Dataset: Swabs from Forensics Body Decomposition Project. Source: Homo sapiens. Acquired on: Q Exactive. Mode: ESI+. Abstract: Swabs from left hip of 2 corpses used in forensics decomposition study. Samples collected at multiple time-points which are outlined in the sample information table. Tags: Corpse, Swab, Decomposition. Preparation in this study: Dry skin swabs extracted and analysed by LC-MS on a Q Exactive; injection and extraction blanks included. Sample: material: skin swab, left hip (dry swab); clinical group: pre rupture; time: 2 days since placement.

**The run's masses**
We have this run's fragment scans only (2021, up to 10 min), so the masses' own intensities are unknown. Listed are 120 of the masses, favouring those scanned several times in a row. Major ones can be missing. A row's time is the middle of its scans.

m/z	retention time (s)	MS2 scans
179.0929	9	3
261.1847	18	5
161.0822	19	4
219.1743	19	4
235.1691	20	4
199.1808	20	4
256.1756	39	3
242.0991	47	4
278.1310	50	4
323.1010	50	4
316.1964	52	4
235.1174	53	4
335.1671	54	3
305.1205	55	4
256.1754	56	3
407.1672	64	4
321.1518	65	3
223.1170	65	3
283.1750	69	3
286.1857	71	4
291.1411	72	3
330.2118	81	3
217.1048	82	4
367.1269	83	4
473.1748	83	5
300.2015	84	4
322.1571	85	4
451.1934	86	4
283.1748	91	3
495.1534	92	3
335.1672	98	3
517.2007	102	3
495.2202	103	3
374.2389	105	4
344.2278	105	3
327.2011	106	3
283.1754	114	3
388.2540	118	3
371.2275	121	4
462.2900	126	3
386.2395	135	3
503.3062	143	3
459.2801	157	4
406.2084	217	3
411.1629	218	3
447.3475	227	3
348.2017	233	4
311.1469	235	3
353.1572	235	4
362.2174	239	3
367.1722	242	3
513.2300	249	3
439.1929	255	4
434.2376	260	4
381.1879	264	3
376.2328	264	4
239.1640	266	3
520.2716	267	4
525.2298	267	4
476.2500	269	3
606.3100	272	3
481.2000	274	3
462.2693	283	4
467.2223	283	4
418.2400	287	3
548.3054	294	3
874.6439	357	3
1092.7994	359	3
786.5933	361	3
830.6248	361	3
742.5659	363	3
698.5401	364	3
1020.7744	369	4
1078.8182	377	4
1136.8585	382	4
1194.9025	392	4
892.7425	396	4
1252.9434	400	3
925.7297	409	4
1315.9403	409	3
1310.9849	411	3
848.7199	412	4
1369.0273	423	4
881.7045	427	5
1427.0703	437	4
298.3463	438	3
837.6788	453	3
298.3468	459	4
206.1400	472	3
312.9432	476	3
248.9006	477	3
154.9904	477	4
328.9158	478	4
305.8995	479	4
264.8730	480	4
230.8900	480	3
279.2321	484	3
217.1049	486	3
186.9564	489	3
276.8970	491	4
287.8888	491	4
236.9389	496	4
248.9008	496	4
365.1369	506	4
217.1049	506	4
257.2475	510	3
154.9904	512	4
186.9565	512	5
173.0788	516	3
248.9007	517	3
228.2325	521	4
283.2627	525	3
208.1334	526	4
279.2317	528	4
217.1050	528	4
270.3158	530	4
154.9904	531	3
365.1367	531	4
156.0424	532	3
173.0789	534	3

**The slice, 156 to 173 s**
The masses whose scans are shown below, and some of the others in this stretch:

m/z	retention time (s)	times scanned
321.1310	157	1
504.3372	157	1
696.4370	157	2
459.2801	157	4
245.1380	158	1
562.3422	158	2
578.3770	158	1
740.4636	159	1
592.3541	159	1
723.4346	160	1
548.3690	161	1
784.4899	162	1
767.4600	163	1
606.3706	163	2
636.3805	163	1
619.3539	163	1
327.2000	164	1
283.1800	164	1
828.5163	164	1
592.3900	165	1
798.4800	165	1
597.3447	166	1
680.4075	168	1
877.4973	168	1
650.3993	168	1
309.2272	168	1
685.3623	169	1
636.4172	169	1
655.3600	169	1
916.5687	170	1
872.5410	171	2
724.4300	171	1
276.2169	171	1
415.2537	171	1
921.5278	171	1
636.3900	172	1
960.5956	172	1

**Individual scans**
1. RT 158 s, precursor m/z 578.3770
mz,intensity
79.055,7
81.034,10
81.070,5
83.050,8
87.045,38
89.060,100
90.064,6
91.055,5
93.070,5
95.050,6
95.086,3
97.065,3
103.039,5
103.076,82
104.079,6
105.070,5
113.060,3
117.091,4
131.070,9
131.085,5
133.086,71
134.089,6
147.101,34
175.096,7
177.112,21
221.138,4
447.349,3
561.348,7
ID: C25H56NO13+; most likely C25H52O13 as [M+NH4]+. No structure assigned. Confidence 1.00.

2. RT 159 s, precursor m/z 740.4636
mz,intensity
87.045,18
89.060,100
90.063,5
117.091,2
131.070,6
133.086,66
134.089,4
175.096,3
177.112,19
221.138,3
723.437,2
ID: [M+NH4]+ of C32H66O17, probably HO-PEG16-OH, OCCOCCOCCOCCOCCOCCOCCOCCOCCOCCOCCOCCOCCOCCOCCOCCO. Confidence 0.84. Class: Organooxygen compounds.
Possible structures for C32H66O17 [M+NH4]+ (probability): HO-PEG16-OH, OCCOCCOCCOCCOCCOCCOCCOCCOCCOCCOCCOCCOCCOCCOCCOCCO (84%); not listed (16%)

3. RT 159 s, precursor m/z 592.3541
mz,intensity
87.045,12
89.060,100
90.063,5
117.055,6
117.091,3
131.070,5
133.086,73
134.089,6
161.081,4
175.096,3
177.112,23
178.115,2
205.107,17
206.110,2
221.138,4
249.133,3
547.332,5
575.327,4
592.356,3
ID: C25H54NO14+; most likely C25H50O14 as [M+NH4]+. No structure assigned. Confidence 0.85. Class: Carboxylic acids and derivatives.
Possible structures for C25H50O14 [M+NH4]+ (probability): O=C(O)CCOCCOCCOCCOCCOCCOCCOCCOCCOCCOCCOCCO (13%); O=COCCOCCOCCOCCOCCOCCOCCOCCOCCOCCOCCOCCO (in silico) (12%); COC(=O)COCCOCCOCCOCCOCCOCCOCCOCCOCCOCCOCCO (9%); not listed (66%)

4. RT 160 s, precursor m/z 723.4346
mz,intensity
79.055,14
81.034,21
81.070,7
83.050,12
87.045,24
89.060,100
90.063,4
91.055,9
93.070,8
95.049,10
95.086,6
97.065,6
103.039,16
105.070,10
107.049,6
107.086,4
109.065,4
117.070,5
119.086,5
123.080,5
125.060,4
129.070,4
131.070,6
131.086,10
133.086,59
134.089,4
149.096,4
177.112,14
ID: Elutes with scan 2, and the two masses fit one molecule, C32H66O17, as [M+NH4]+ there and [M+H]+ here. [M+H]+ of C32H66O17, probably HO-PEG16-OH, OCCOCCOCCOCCOCCOCCOCCOCCOCCOCCOCCOCCOCCOCCOCCOCCO. A better scan would help confirm this. Confidence 0.83.
Possible structures for C32H66O17 [M+H]+ (probability): HO-PEG16-OH, OCCOCCOCCOCCOCCOCCOCCOCCOCCOCCOCCOCCOCCOCCOCCOCCO (83%); not listed (17%)

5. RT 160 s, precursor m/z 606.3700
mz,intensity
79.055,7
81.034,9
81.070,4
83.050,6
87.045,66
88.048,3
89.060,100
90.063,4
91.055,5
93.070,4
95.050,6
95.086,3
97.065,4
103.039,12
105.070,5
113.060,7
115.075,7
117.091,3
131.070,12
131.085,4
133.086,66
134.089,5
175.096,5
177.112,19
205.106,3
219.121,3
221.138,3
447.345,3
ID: C26H56NO14+; most likely C26H52O14 as [M+NH4]+. No structure assigned. Confidence 0.93.
Possible structures for C26H52O14 [M+NH4]+ (probability): CCOC(=O)COCCOCCOCCOCCOCCOCCOCCOCCOCCOCCOCCO (in silico) (11%); COC(=O)CCOCCOCCOCCOCCOCCOCCOCCOCCOCCOCCOCCO (6%); not listed (83%)

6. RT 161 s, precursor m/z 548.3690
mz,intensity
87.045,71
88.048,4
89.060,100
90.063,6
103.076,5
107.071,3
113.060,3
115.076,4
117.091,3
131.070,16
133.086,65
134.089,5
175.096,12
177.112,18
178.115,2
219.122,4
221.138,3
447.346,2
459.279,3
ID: C24H54NO12+; most likely C24H50O12 as [M+NH4]+. No structure assigned. Confidence 0.92. Class: Organooxygen compounds.
Possible structures for C24H50O12 [M+NH4]+ (probability): CCOCCOCCOCCOCCOCCOCCOCCOCCOCCOCCOCCO (in silico) (13%); not listed (87%)

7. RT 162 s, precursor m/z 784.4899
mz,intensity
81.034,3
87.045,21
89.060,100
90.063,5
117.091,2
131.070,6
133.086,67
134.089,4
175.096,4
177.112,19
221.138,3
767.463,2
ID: [M+NH4]+ of C34H70O18, probably HO-PEG17-OH, OCCOCCOCCOCCOCCOCCOCCOCCOCCOCCOCCOCCOCCOCCOCCOCCOCCO. Confidence 0.87. Class: Organooxygen compounds.
Possible structures for C34H70O18 [M+NH4]+ (probability): HO-PEG17-OH, OCCOCCOCCOCCOCCOCCOCCOCCOCCOCCOCCOCCOCCOCCOCCOCCOCCO (87%); not listed (13%)

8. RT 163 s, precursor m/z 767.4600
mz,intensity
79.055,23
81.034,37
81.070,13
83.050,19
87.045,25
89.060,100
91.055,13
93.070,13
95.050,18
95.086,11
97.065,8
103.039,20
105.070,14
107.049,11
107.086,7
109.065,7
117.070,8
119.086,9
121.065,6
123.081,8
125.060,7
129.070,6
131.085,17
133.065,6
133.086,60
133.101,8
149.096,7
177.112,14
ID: Appears at about the same time as scan 7, and the two masses fit one molecule, C34H70O18, as [M+NH4]+ there and [M+H]+ here. So this ion is probably C34H71O18+.

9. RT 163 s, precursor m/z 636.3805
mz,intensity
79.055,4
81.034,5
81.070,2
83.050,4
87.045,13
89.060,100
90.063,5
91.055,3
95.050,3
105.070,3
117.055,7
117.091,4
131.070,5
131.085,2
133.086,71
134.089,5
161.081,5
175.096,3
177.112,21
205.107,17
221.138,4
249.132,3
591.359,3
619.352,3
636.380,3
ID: C27H58NO15+; most likely C27H54O15 as [M+NH4]+. No structure assigned. Confidence 0.97.
Possible structures for C27H54O15 [M+NH4]+ (probability): O=C(O)CCOCCOCCOCCOCCOCCOCCOCCOCCOCCOCCOCCOCCO (18%); COC(=O)COCCOCCOCCOCCOCCOCCOCCOCCOCCOCCOCCOCCO (13%); O=COCCOCCOCCOCCOCCOCCOCCOCCOCCOCCOCCOCCOCCO (in silico) (5%); not listed (64%)

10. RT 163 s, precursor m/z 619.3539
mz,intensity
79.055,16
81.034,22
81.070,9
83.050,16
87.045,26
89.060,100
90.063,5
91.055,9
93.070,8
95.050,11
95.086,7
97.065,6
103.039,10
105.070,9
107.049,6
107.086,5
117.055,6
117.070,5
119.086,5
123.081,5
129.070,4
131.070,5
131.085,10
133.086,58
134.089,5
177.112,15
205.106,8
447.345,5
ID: Appears at about the same time as scan 9, and together they fit one molecule, C27H54O15, as [M+NH4]+ there and [M+H]+ here. That would make the ion C27H55O15+.
Possible structures for C27H54O15 [M+H]+ (probability): COC(=O)COCCOCCOCCOCCOCCOCCOCCOCCOCCOCCOCCOCCO (12%); not listed (88%)

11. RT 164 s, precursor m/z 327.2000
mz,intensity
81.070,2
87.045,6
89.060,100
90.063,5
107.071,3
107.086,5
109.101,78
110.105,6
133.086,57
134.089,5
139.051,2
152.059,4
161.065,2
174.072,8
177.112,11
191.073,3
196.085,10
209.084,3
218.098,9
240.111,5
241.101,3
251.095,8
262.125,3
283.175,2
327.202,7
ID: [M+H]+ of C14H30O8, probably heptaethylene glycol, OCCOCCOCCOCCOCCOCCOCCO. Confidence 0.78.
Possible structures for C14H30O8 [M+H]+ (probability): heptaethylene glycol, OCCOCCOCCOCCOCCOCCOCCO (78%); not listed (22%)

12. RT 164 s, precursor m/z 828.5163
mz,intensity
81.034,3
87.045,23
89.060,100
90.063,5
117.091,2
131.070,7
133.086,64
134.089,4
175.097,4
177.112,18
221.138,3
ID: [M+NH4]+ of C36H74O19, probably OCCOCCOCCOCCOCCOCCOCCOCCOCCOCCOCCOCCOCCOCCOCCOCCOCCOCCO. Confidence 0.70.
Possible structures for C36H74O19 [M+NH4]+ (probability): OCCOCCOCCOCCOCCOCCOCCOCCOCCOCCOCCOCCOCCOCCOCCOCCOCCOCCO (70%); not listed (30%)

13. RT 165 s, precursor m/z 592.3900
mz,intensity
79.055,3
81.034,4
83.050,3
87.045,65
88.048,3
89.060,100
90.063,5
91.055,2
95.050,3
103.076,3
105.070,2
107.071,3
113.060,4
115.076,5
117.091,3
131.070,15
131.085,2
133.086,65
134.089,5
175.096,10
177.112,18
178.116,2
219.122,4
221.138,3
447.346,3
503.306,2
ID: C26H58NO13+; most likely C26H54O13 as [M+NH4]+. No structure assigned. Confidence 0.74.

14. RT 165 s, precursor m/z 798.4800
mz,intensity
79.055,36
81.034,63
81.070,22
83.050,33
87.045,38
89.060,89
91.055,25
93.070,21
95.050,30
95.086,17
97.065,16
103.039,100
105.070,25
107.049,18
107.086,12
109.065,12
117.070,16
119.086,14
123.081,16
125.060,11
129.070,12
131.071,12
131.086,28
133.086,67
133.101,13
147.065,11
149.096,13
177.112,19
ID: By mass alone: 103.039 C4H7O3+, 89.060 C4H9O2+, 87.045 C4H7O2+, 81.034 C5H5O+, 79.055 C6H7+.

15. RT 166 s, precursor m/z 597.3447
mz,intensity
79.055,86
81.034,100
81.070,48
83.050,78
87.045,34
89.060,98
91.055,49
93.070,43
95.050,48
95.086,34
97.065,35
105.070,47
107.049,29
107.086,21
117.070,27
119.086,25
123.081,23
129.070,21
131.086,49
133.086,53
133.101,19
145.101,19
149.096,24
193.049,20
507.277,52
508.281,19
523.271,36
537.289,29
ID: Appears at about the same time as scan 13, and the two masses fit one molecule, C26H54O13, as [M+NH4]+ there and [M+Na]+ here. That would make the ion C26H54NaO13+.

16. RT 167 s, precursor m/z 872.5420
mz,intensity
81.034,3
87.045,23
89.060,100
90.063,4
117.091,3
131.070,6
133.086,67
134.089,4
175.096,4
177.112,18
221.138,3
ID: [M+NH4]+ of C38H78O20, probably OCCOCCOCCOCCOCCOCCOCCOCCOCCOCCOCCOCCOCCOCCOCCOCCOCCOCCOCCO. Confidence 0.73. Class: Organooxygen compounds.
Possible structures for C38H78O20 [M+NH4]+ (probability): OCCOCCOCCOCCOCCOCCOCCOCCOCCOCCOCCOCCOCCOCCOCCOCCOCCOCCOCCO (73%); not listed (27%)

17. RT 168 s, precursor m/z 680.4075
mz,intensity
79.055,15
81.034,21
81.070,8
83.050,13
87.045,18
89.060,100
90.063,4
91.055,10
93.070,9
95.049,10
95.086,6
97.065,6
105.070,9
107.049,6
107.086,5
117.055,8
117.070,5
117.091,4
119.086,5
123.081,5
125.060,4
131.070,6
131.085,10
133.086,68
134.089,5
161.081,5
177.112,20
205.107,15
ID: By mass alone: 131.085 C10H11+, 91.055 C7H7+, 89.060 C4H9O2+, 87.045 C4H7O2+, 79.055 C6H7+.

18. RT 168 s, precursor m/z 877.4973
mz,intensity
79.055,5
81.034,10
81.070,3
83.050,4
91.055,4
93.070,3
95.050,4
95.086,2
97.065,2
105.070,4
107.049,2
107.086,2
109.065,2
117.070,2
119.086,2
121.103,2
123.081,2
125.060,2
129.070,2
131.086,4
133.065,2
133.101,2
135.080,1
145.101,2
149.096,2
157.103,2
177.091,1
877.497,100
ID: Appears at about the same time as scan 16, and together they fit one molecule, C38H78O20, as [M+NH4]+ there and [M+Na]+ here. Tentatively OCCOCCOCCOCCOCCOCCOCCOCCOCCOCCOCCOCCOCCOCCOCCOCCOCCOCCOCCO (C38H78O20, [M+Na]+). Another ion of the same compound would help confirm this. Confidence 0.67.

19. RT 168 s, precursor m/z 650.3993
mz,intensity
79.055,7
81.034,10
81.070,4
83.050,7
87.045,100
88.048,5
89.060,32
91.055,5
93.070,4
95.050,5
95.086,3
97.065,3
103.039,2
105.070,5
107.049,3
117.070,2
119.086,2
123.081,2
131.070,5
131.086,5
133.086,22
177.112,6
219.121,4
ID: By mass alone: 89.060 C4H9O2+, 87.045 C4H7O2+, 79.055 C6H7+.

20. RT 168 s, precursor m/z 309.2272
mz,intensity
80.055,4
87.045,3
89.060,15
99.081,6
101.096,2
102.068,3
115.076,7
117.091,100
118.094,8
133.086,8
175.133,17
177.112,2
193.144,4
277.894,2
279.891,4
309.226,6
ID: C15H33O6+; most likely C15H32O6 as [M+H]+. No structure assigned. Confidence 0.99.
Possible structures for C15H32O6 [M+H]+ (probability): OCCCOCCCOCCCOCCCOCCCO (9%); PPG (5), CC(O)COC(C)COC(C)COC(C)COC(C)CO (4%); not listed (87%)

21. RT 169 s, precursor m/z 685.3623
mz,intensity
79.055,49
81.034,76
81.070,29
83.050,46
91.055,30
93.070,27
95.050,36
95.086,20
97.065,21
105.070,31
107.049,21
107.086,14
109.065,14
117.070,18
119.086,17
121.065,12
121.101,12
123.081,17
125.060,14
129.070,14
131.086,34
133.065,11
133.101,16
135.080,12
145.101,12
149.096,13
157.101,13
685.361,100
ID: By mass alone: 131.086 C10H11+, 105.070 C8H9+, 91.055 C7H7+, 81.070 C6H9+, 79.055 C6H7+. Ranked ion formulas (unconfirmed): C31H57O16+ 0.37.

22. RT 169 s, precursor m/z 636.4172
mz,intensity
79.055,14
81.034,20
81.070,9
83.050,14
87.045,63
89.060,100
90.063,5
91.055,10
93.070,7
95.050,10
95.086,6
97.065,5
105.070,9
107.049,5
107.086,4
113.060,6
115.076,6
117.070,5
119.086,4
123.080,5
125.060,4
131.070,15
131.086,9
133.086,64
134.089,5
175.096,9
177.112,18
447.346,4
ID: C28H62NO14+; most likely C28H58O14 as [M+NH4]+. No structure assigned. Confidence 0.79.
Possible structures for C28H58O14 [M+NH4]+ (probability): CCOCCOCCOCCOCCOCCOCCOCCOCCOCCOCCOCCOCCOCCO (11%); OCCOCCOCCOCCOCCOCCOCCCCOCCOCCOCCOCCOCCOCCO (in silico) (5%); not listed (84%)

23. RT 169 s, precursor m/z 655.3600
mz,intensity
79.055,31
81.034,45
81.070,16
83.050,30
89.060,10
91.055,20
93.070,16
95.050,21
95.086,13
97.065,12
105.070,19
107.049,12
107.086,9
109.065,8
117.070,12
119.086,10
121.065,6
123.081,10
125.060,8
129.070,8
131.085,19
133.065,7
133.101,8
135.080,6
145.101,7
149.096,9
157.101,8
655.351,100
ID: By mass alone: 131.085 C10H11+, 105.070 C8H9+, 93.070 C7H9+, 91.055 C7H7+, 79.055 C6H7+.

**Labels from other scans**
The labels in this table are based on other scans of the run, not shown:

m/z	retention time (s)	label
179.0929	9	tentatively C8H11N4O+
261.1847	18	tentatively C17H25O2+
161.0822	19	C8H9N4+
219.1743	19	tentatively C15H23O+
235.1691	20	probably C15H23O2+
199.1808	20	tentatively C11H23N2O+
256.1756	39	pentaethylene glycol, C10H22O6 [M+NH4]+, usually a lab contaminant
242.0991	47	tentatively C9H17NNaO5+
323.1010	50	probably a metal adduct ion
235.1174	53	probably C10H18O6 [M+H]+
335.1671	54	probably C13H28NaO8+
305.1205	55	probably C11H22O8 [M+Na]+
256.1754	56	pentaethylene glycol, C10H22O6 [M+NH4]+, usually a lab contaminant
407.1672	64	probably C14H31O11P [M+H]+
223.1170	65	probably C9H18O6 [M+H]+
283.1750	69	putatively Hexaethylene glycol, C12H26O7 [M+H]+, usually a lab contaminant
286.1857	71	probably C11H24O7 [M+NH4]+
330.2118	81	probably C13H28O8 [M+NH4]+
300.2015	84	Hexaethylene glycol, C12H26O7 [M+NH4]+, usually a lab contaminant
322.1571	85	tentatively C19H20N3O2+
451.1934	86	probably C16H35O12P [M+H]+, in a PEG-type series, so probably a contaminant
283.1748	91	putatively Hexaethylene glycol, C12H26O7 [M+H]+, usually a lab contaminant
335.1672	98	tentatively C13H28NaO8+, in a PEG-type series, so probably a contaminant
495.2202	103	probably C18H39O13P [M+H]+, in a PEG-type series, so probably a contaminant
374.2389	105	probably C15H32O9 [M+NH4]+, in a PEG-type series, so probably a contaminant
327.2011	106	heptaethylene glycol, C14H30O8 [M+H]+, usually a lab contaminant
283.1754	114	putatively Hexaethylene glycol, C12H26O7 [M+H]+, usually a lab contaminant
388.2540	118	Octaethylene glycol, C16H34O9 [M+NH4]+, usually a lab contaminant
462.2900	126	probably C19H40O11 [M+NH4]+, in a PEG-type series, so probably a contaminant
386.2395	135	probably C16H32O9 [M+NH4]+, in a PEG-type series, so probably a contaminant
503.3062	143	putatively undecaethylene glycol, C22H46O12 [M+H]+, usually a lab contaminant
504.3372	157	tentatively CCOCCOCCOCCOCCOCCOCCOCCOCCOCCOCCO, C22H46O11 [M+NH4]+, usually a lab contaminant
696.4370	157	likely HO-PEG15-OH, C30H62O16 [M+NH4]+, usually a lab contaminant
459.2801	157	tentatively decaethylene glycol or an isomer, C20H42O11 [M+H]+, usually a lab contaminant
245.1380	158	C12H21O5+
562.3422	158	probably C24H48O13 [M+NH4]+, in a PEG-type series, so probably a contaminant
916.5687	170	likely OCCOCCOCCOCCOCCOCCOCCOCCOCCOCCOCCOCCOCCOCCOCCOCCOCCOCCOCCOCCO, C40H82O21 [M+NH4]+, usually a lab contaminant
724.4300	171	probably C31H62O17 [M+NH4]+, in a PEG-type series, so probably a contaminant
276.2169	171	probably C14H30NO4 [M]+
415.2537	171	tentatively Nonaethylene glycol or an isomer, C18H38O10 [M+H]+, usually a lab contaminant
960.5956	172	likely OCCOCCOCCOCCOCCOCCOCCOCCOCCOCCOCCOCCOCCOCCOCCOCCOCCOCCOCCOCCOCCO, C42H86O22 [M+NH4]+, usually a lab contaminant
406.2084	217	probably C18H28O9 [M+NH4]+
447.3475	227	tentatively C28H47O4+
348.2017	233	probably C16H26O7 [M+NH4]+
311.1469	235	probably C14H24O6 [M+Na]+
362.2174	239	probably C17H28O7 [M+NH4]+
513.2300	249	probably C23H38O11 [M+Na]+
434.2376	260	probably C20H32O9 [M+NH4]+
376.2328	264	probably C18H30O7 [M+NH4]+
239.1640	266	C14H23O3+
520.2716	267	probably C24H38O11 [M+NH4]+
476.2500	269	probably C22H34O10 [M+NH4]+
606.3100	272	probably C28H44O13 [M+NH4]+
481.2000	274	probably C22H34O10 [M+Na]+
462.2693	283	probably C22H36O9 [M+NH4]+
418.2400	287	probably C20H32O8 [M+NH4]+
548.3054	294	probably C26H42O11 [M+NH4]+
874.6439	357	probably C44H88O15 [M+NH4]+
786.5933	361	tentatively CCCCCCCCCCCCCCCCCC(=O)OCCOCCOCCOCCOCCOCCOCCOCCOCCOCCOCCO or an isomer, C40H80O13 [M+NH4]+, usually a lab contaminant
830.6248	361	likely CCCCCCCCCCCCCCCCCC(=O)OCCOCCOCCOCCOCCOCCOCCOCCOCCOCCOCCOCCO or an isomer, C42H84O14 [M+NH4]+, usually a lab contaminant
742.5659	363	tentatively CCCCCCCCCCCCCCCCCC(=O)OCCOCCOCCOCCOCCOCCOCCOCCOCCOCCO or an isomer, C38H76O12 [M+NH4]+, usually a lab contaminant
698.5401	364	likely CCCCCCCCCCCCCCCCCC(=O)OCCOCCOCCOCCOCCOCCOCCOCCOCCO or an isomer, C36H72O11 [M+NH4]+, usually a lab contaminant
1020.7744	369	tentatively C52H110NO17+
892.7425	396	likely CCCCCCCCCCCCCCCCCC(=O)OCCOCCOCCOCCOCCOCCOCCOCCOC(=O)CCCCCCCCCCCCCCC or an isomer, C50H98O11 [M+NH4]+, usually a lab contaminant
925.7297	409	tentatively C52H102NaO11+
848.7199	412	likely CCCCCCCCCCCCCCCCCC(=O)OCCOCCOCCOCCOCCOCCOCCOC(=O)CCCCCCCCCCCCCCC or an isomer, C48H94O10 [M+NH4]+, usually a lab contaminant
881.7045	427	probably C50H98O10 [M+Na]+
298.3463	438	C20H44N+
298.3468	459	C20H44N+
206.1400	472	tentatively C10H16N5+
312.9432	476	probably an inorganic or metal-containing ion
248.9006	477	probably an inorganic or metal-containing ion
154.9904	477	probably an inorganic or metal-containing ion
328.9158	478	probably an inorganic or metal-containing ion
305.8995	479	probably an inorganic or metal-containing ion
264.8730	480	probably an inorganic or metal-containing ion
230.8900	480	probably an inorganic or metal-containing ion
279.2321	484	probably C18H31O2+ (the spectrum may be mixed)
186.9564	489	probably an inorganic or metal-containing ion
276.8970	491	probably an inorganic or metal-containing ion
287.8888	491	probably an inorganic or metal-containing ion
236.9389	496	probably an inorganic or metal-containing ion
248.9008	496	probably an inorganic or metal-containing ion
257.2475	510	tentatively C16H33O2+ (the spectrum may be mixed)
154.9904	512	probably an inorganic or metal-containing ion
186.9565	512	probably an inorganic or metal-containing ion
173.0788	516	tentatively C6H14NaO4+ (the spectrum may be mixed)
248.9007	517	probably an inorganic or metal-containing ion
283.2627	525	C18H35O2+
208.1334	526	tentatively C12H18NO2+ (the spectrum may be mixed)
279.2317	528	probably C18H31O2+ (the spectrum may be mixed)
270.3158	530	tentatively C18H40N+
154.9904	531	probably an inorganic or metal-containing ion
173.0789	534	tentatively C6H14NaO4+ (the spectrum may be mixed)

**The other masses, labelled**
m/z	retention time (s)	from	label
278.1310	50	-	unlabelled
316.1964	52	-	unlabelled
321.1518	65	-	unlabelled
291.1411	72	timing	probably [M+Na]+ of the molecule that gives 286.1857 (C11H24O7)
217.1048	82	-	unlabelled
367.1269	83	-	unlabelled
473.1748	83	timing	probably [M+Na]+ of the molecule that gives 451.1934 (C16H35O12P), in a PEG-type series, so probably a contaminant
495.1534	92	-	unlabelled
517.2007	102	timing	probably [M+Na]+ of the molecule that gives 495.2202 (C18H39O13P), in a PEG-type series, so probably a contaminant
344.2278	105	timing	probably [M+NH4]+ of the molecule that gives 327.2011 (heptaethylene glycol), usually a lab contaminant
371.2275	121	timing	probably [M+H]+ of the molecule that gives 388.2540 (Octaethylene glycol), usually a lab contaminant
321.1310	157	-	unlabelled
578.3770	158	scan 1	probably C25H52O13 [M+NH4]+, in a PEG-type series, so probably a contaminant
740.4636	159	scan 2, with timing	probably [M+NH4]+ of the molecule that gives 723.4346 (likely HO-PEG16-OH), usually a lab contaminant
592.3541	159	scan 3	probably C25H50O14 [M+NH4]+, in a PEG-type series, so probably a contaminant
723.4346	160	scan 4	likely HO-PEG16-OH, C32H66O17 [M+H]+, usually a lab contaminant
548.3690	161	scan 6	probably C24H50O12 [M+NH4]+
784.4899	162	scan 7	likely HO-PEG17-OH, C34H70O18 [M+NH4]+, usually a lab contaminant
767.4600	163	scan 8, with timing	probably [M+H]+ of the molecule that gives 784.4899 (likely HO-PEG17-OH), usually a lab contaminant
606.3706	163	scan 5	probably C26H52O14 [M+NH4]+, in a PEG-type series, so probably a contaminant
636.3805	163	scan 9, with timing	probably [M+NH4]+ of the molecule that gives 619.3539 (C27H54O15)
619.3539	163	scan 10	probably C27H54O15 [M+H]+
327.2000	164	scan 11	likely heptaethylene glycol, C14H30O8 [M+H]+, usually a lab contaminant
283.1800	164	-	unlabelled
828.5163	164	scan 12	likely OCCOCCOCCOCCOCCOCCOCCOCCOCCOCCOCCOCCOCCOCCOCCOCCOCCOCCO, C36H74O19 [M+NH4]+, usually a lab contaminant
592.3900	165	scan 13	probably C26H54O13 [M+NH4]+
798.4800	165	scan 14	unlabelled
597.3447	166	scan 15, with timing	probably [M+Na]+ of the molecule that gives 592.3900 (C26H54O13)
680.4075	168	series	probably an ethoxylated polymer, in a series 44.026 Da apart in neutral mass
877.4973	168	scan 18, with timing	probably [M+Na]+ of the molecule that gives 872.5410 (C38H78O20), usually a lab contaminant
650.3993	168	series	probably an ethoxylated polymer, in a series 44.026 Da apart in neutral mass
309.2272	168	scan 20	probably C15H32O6 [M+H]+
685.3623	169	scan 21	unlabelled
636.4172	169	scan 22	probably C28H58O14 [M+NH4]+
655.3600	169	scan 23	unlabelled
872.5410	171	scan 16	likely OCCOCCOCCOCCOCCOCCOCCOCCOCCOCCOCCOCCOCCOCCOCCOCCOCCOCCOCCO, C38H78O20 [M+NH4]+, usually a lab contaminant
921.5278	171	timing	probably [M+Na]+ of the molecule that gives 916.5687 (C40H82O21), usually a lab contaminant
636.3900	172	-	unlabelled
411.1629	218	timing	probably [M+Na]+ of the molecule that gives 406.2084 (C18H28O9)
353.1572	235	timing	probably [M+Na]+ of the molecule that gives 348.2017 (C16H26O7)
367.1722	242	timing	probably [M+Na]+ of the molecule that gives 362.2174 (C17H28O7)
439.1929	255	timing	probably [M+Na]+ of the molecule that gives 434.2376 (C20H32O9)
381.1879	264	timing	probably [M+Na]+ of the molecule that gives 376.2328 (C18H30O7)
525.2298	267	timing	probably [M+Na]+ of the molecule that gives 520.2716 (C24H38O11)
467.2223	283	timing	probably [M+Na]+ of the molecule that gives 462.2693 (C22H36O9)
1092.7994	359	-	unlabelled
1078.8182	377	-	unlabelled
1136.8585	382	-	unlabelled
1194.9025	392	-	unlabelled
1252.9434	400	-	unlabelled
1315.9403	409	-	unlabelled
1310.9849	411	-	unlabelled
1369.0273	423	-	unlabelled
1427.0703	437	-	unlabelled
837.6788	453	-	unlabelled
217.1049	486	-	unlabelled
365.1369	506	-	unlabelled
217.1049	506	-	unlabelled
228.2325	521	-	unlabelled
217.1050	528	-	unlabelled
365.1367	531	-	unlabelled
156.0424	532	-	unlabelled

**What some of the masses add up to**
- At 71 s, 2 masses probably come from one molecule, C11H24O7: 286.1857 [M+NH4]+ and 291.1411 [M+Na]+.
- At 86 s, 2 masses probably come from one molecule, C16H35O12P, in a PEG-type series, so probably a contaminant: 451.1934 [M+H]+ and 473.1748 [M+Na]+.
- At 103 s, 2 masses probably come from one molecule, C18H39O13P, in a PEG-type series, so probably a contaminant: 495.2202 [M+H]+ and 517.2007 [M+Na]+.
- At 106 s, 2 masses probably come from one molecule, heptaethylene glycol (C14H30O8), usually a lab contaminant: 327.2011 [M+H]+ and 344.2278 [M+NH4]+.
- At 118 s, 2 masses probably come from one molecule, Octaethylene glycol (C16H34O9), usually a lab contaminant: 388.2540 [M+NH4]+ and 371.2275 [M+H]+.
- At 160 s, 2 masses probably come from one molecule, likely HO-PEG16-OH (C32H66O17), usually a lab contaminant: 723.4346 [M+H]+ and 740.4636 [M+NH4]+.
- At 162 s, 2 masses probably come from one molecule, likely HO-PEG17-OH (C34H70O18), usually a lab contaminant: 784.4899 [M+NH4]+ and 767.4600 [M+H]+.
- At 163 s, 2 masses probably come from one molecule, C27H54O15: 619.3539 [M+H]+ and 636.3805 [M+NH4]+.
- At 165 s, 2 masses probably come from one molecule, C26H54O13: 592.3900 [M+NH4]+ and 597.3447 [M+Na]+.
- At 170 s, 2 masses probably come from one molecule, likely OCCOCCOCCOCCOCCOCCOCCOCCOCCOCCOCCOCCOCCOCCOCCOCCOCCOCCOCCOCCO (C40H82O21), usually a lab contaminant: 916.5687 [M+NH4]+ and 921.5278 [M+Na]+.
- At 171 s, 2 masses probably come from one molecule, likely OCCOCCOCCOCCOCCOCCOCCOCCOCCOCCOCCOCCOCCOCCOCCOCCOCCOCCOCCO (C38H78O20), usually a lab contaminant: 872.5410 [M+NH4]+ and 877.4973 [M+Na]+.
- At 217 s, 2 masses probably come from one molecule, C18H28O9: 406.2084 [M+NH4]+ and 411.1629 [M+Na]+.
- At 233 s, 2 masses probably come from one molecule, C16H26O7: 348.2017 [M+NH4]+ and 353.1572 [M+Na]+.
- At 239 s, 2 masses probably come from one molecule, C17H28O7: 362.2174 [M+NH4]+ and 367.1722 [M+Na]+.
- At 260 s, 2 masses probably come from one molecule, C20H32O9: 434.2376 [M+NH4]+ and 439.1929 [M+Na]+.
- At 264 s, 2 masses probably come from one molecule, C18H30O7: 376.2328 [M+NH4]+ and 381.1879 [M+Na]+.
- At 267 s, 2 masses probably come from one molecule, C24H38O11: 520.2716 [M+NH4]+ and 525.2298 [M+Na]+.
- At 283 s, 2 masses probably come from one molecule, C22H36O9: 462.2693 [M+NH4]+ and 467.2223 [M+Na]+.